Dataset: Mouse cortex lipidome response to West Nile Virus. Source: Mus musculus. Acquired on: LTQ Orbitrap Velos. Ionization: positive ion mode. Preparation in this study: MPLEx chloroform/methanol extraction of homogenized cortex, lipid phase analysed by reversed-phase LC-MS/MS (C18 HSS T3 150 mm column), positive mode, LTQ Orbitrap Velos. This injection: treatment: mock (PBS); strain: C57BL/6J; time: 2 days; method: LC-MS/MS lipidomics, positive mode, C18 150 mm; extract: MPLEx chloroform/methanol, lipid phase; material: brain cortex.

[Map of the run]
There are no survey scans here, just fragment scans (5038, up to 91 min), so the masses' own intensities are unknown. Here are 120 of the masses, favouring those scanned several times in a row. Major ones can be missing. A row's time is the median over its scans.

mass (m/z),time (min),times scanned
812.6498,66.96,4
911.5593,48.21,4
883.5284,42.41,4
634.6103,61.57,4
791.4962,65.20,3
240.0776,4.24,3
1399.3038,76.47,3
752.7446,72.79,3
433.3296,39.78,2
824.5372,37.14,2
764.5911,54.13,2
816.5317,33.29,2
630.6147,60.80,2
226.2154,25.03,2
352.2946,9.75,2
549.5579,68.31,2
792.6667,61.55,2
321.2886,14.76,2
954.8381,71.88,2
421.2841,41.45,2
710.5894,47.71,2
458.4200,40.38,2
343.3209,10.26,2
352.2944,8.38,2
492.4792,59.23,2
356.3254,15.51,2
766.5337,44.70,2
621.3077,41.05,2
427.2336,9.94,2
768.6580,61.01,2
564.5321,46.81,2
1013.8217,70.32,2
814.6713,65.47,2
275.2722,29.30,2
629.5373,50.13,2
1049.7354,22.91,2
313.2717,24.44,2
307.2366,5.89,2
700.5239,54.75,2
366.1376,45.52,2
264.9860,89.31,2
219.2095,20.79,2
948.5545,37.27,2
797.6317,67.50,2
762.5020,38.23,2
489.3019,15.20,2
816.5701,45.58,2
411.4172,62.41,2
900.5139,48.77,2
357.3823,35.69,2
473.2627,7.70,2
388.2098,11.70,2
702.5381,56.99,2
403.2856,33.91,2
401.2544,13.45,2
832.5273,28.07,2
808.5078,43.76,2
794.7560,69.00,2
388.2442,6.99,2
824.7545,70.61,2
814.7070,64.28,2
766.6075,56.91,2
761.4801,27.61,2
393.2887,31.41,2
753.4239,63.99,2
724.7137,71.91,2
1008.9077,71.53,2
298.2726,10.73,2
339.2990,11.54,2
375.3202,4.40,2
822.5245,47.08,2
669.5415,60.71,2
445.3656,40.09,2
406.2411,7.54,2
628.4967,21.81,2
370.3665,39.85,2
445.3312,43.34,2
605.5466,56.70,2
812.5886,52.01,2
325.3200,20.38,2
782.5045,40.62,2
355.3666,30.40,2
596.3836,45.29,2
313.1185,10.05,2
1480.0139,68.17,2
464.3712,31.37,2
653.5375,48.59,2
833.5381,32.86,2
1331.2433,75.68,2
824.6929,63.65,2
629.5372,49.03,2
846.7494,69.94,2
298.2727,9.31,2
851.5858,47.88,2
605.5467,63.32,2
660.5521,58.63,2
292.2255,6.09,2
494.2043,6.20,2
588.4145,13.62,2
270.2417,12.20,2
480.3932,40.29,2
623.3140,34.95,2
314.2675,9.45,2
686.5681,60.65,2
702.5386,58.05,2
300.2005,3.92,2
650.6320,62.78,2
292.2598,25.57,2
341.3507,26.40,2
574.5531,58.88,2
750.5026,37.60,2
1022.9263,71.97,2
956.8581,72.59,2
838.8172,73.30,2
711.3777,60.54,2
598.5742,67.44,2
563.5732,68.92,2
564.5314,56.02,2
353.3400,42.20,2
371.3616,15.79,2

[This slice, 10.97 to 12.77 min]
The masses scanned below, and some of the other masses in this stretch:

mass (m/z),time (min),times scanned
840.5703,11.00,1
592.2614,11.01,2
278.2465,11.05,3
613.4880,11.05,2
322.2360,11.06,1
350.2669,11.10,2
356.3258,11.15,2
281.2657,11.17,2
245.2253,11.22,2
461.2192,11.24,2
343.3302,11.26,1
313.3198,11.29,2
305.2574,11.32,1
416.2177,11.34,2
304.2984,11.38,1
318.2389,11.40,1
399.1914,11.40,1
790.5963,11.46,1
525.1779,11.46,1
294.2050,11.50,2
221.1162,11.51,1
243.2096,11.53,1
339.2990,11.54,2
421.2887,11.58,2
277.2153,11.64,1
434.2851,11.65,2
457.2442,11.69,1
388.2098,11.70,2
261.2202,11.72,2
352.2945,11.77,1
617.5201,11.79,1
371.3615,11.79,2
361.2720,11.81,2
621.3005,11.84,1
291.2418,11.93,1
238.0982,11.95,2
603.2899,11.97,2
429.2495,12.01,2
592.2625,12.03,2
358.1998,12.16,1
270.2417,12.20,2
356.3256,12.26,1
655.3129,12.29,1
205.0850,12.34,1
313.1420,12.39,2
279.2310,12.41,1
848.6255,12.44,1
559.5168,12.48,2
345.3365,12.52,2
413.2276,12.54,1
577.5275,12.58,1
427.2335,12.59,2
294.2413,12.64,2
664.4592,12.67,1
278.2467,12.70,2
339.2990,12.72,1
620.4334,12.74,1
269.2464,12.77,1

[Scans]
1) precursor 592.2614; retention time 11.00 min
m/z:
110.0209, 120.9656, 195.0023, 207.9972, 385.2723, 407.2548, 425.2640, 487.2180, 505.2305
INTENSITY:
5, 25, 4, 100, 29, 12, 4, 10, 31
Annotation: Likely the lipid LPS 22:6 (C28H44NO9P, [M+Na]+).
Annotated peaks:
- 505.2305 C25H39NaO7P+
- 207.9972 C3H8NNaO6P+
- 110.0209 C3H5NNaO2+

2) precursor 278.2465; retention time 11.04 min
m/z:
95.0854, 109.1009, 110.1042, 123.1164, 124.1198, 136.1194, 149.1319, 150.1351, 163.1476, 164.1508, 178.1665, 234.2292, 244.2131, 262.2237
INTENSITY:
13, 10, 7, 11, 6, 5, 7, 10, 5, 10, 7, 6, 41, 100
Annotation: The ion is C18H32NO+. This scan alone may not settle the call. Much of the strong signal is not assigned to this ion.

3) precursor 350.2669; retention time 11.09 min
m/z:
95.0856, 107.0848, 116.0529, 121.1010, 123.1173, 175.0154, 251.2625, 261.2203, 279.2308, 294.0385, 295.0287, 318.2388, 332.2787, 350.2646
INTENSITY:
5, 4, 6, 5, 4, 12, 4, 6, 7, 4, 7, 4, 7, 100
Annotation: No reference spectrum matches. No confident formula. By mass alone: 121.1010 C9H13+, 107.0848 C8H11+, 95.0856 C7H11+.

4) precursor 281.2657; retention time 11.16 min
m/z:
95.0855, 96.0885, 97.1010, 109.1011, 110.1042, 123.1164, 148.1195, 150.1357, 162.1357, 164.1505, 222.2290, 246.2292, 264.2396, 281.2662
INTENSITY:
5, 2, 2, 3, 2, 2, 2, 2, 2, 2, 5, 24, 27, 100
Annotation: The ion is C18H34NO+. The selected precursor is its M+1 isotope peak.

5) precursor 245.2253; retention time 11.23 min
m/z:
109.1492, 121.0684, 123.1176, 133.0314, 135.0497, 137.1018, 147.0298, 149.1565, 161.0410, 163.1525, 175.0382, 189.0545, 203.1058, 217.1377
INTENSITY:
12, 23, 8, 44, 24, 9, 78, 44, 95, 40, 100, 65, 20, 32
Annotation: The ion is C18H29+. This scan alone may not settle the call. Much of the strong signal is not assigned to this ion.

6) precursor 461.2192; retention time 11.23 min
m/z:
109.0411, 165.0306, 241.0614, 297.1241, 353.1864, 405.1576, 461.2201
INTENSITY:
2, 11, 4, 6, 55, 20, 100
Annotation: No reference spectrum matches. Formula candidates: C22H39O6P2+ 0.36. Mass differences fit C4H8 to 405.1576.

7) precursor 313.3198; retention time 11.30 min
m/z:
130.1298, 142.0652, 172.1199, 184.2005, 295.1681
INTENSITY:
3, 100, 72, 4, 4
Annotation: The ion is C19H41N2O+. This scan alone may not settle the call.

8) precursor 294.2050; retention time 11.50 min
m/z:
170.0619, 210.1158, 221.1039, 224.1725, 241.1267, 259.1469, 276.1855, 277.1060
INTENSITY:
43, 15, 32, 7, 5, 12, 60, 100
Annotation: Best ion formula, uncertain: C17H28NO3+. Much of the strong signal is not assigned to this ion.

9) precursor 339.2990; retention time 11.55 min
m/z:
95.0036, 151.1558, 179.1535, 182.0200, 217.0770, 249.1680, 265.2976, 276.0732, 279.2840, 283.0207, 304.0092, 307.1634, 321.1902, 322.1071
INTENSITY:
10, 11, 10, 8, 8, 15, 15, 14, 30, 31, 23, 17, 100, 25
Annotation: The ion is C20H39N2O2+. This scan alone may not settle the call. Much of the strong signal is not assigned to this ion.

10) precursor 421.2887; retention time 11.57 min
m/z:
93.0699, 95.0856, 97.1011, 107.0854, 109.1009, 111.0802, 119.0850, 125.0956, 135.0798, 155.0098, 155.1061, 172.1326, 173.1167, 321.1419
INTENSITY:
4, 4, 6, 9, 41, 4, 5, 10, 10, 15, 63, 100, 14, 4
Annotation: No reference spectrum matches. Formula candidates: C20H41N2O7+ 0.25. By mass alone: 173.1167 C9H17O3+, 155.1061 C9H15O2+, 109.1009 C8H13+, 107.0854 C8H11+, 97.1011 C7H13+.

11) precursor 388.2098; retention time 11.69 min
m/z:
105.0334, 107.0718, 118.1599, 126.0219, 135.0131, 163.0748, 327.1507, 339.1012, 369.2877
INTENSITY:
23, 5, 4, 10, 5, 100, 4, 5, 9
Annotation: The ion is C22H30NO5+. This scan alone may not settle the call.
Annotated peaks:
- 163.0748 C10H11O2+
- 105.0334 C7H5O+

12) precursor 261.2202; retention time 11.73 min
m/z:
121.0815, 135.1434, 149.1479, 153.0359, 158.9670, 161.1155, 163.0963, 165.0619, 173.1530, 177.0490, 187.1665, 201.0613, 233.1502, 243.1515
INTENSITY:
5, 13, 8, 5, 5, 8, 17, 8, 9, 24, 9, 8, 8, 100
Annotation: The ion is C18H29O+. This scan alone may not settle the call. Much of the strong signal is not assigned to this ion.

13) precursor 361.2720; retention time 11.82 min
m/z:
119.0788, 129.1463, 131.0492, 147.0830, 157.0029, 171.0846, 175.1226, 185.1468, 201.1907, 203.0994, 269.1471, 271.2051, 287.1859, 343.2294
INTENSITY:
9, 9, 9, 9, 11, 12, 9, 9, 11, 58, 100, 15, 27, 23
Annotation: Best ion formula, uncertain: C23H37O3+. Much of the strong signal is not assigned to this ion.

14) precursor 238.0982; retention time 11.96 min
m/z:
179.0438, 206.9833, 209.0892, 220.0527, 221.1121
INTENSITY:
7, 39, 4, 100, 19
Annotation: The ion is C13H17ClNO+. This scan alone may not settle the call. Much of the strong signal is not assigned to this ion.

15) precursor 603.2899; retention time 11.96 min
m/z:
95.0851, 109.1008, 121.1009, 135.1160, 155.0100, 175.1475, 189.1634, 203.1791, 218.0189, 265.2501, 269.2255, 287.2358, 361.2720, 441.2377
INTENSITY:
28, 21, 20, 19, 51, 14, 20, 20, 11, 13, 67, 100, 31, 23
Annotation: Tentatively the lipid LPI 20:4 (C29H49O12P, [M+H-H2O]+).
Annotated peaks:
- 441.2377 C23H38O6P+
- 361.2720 C23H37O3+
- 287.2358 C20H31O+
- 269.2255 C20H29+
- 203.1791 C15H23+
- 189.1634 C14H21+
- 175.1475 C13H19+
- 155.0100 C3H8O5P+
- 135.1160 C10H15+
- 121.1009 C9H13+
- 109.1008 C8H13+
- 95.0851 C7H11+

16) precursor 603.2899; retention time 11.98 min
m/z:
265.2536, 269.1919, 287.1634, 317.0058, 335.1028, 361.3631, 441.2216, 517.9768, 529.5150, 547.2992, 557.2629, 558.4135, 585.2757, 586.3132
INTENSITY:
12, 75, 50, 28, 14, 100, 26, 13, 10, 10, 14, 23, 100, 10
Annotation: Best ion formula, uncertain: C34H44NaO8+.

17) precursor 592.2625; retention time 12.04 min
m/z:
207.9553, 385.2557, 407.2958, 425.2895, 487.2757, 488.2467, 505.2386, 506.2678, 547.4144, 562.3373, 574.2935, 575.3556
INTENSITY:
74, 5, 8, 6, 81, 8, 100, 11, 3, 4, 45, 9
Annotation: The ion is C28H44NNaO9P+. This scan alone may not settle the call.

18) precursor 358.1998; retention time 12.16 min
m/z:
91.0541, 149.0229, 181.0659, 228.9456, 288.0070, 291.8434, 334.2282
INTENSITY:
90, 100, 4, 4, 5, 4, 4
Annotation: The ion is C21H28NO4+.
Annotated peaks:
- 149.0229 C8H5O3+
- 91.0541 C7H7+

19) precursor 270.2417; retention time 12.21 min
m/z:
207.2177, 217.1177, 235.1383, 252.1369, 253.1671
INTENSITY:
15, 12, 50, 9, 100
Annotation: The ion is C16H32NO2+. Much of the strong signal is not assigned to this ion.

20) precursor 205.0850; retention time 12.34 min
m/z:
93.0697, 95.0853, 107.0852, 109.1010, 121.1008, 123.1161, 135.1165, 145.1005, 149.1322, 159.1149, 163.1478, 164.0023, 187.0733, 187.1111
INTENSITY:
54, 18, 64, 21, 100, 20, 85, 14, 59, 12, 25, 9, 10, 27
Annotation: Best ion formula, uncertain: C12H13O3+. The call may need more than this one scan.

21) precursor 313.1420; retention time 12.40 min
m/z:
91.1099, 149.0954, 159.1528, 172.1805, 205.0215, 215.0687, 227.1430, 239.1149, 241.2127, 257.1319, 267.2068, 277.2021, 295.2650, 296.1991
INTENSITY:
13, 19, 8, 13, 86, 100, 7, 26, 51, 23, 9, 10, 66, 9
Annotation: Best ion formula, uncertain: C19H21O4+. Much of the strong signal is not assigned to this ion.

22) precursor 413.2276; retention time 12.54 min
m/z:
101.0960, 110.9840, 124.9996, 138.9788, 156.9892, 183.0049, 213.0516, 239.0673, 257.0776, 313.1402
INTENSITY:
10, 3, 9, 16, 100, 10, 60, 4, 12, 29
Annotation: Ion C18H38O8P+, likely [M+H]+ of C18H37O8P; structure open.
Annotated peaks:
- 313.1402 C12H26O7P+
- 257.0776 C8H18O7P+
- 239.0673 C8H16O6P+
- 213.0516 C6H14O6P+
- 183.0049 C4H8O6P+
- 156.9892 C2H6O6P+
- 138.9788 C2H4O5P+
- 124.9996 C2H6O4P+
- 101.0960 C6H13O+
Candidates for C18H37O8P [M+H]+, with the chance of each:
- CCCCOCCOP(=O)(OCCOCCCC)OCC(=O)OCCCC (in silico) 0.17
- not listed 0.83

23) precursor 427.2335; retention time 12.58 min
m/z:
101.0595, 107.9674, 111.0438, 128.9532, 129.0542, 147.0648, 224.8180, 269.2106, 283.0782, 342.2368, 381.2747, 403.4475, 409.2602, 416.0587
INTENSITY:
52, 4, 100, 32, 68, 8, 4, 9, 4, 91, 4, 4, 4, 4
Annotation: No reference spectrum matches. No confident formula. By mass alone: 129.0542 C6H9O3+, 111.0438 C6H7O2+, 101.0595 C5H9O2+.

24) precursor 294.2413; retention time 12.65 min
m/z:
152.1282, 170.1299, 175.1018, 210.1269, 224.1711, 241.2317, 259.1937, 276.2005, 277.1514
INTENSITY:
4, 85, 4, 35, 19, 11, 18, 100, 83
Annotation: Best ion formula, uncertain: C18H32NO2+. Much of the strong signal is not assigned to this ion.

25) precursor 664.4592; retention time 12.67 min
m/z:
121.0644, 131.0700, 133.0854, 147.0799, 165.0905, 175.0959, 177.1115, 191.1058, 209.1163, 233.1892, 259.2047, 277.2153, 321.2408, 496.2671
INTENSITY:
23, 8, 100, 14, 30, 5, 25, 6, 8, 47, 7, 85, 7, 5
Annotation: Ion C34H66NO11+, likely [M+NH4]+ of C34H62O11; structure open.
Annotated peaks:
- 321.2408 C20H33O3+
- 277.2153 C18H29O2+
- 259.2047 C18H27O+
- 233.1892 C16H25O+
- 209.1163 C12H17O3+
- 191.1058 C12H15O2+
- 177.1115 C8H17O4+
- 175.0959 C8H15O4+
- 165.0905 C10H13O2+
- 147.0799 C10H11O+
- 133.0854 C6H13O3+
- 131.0700 C6H11O3+
- 121.0644 C8H9O+
Candidates for C34H62O11 [M+NH4]+, with the chance of each:
- Oxtoxynol-10, CC(C)(C)CC(C)(C)c1ccc(OCCOCCOCCOCCOCCOCCOCCOCCOCCOCCO)cc1 0.47
- CCCCCCCCc1ccc(OCCOCCOCCOCCOCCOCCOCCOCCOCCOCCO)cc1 0.09
- CCCCCC(C)(C)c1ccc(OCCOCCOCCOCCOCCOCCOCCOCCOCCOCCO)cc1 0.03
- not listed 0.41

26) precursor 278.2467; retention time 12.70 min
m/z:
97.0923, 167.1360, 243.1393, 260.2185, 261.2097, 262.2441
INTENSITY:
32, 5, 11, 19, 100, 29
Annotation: The ion is C18H32NO+. This scan alone may not settle the call.

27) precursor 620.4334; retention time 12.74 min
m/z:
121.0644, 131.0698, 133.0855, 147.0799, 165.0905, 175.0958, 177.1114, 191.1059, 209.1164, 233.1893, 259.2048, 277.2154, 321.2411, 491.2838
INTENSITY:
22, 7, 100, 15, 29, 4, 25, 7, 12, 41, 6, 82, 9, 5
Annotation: Ion C32H62NO10+, likely [M+NH4]+ of C32H58O10; structure open.
Annotated peaks:
- 491.2838 C24H43O10+
- 321.2411 C20H33O3+
- 277.2154 C18H29O2+
- 259.2048 C18H27O+
- 233.1893 C16H25O+
- 209.1164 C12H17O3+
- 191.1059 C12H15O2+
- 177.1114 C8H17O4+
- 165.0905 C10H13O2+
- 147.0799 C10H11O+
- 133.0855 C6H13O3+
- 131.0698 C6H11O3+
- 121.0644 C8H9O+
Candidates for C32H58O10 [M+NH4]+, with the chance of each:
- Igepal CA, CC(C)(C)CC(C)(C)c1ccc(OCCOCCOCCOCCOCCOCCOCCOCCOCCO)cc1 0.44
- CCCCCCCCc1ccc(OCCOCCOCCOCCOCCOCCOCCOCCOCCO)cc1 0.14
- not listed 0.42

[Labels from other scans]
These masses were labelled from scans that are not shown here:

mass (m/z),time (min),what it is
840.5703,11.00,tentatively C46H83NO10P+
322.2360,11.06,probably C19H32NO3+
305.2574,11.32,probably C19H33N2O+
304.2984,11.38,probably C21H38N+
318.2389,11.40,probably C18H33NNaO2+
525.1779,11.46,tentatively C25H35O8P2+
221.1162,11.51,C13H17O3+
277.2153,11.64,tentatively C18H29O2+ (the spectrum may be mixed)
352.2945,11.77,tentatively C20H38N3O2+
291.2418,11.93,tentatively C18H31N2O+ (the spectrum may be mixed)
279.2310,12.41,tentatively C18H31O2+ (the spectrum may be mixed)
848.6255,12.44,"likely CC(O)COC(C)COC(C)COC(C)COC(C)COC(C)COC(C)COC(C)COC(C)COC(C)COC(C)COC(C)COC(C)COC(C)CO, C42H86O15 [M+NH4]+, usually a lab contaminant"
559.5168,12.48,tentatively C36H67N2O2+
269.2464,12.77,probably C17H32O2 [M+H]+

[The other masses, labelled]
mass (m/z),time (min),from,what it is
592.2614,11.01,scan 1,"likely LPS 22:6, C28H44NO9P [M+Na]+"
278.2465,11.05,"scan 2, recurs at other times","probably C18H32NO+ (the spectrum may be mixed) (perhaps background, or a peak's tail)"
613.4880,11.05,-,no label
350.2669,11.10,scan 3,no label
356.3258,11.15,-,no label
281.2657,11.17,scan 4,perhaps an isotope peak of C18H34NO+
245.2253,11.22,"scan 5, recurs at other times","probably C18H29+ (the spectrum may be mixed) (perhaps background, or a peak's tail)"
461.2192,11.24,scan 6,no label
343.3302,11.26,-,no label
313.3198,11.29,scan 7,probably C19H41N2O+
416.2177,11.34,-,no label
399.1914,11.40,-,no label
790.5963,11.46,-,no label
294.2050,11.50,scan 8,tentatively C17H28NO3+ (the spectrum may be mixed)
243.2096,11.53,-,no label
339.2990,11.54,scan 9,probably C20H39N2O2+ (the spectrum may be mixed)
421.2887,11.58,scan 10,no label
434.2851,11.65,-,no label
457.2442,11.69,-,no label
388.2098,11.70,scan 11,probably C22H30NO5+
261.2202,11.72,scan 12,probably C18H29O+ (the spectrum may be mixed)
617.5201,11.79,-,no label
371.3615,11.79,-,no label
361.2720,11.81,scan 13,tentatively C23H37O3+ (the spectrum may be mixed)
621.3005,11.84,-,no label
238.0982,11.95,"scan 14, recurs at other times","probably C13H17ClNO+ (the spectrum may be mixed) (perhaps background, or a peak's tail)"
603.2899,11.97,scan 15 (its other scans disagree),"tentatively LPI 20:4, C29H49O12P [M+H-H2O]+"
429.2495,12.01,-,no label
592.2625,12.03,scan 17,probably C28H44NNaO9P+
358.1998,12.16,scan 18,C21H28NO4+
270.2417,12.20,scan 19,probably C16H32NO2+ (the spectrum may be mixed)
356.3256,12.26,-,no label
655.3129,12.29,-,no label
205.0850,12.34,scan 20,tentatively C12H13O3+
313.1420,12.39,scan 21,tentatively C19H21O4+ (the spectrum may be mixed)
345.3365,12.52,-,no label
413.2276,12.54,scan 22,probably C18H37O8P [M+H]+
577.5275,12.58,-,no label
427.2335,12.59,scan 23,no label
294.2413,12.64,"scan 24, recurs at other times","tentatively C18H32NO2+ (the spectrum may be mixed) (perhaps background, or a peak's tail)"
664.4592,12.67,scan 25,probably C34H62O11 [M+NH4]+
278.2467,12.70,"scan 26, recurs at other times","probably C18H32NO+ (perhaps background, or a peak's tail)"
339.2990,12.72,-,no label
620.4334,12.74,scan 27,probably C32H58O10 [M+NH4]+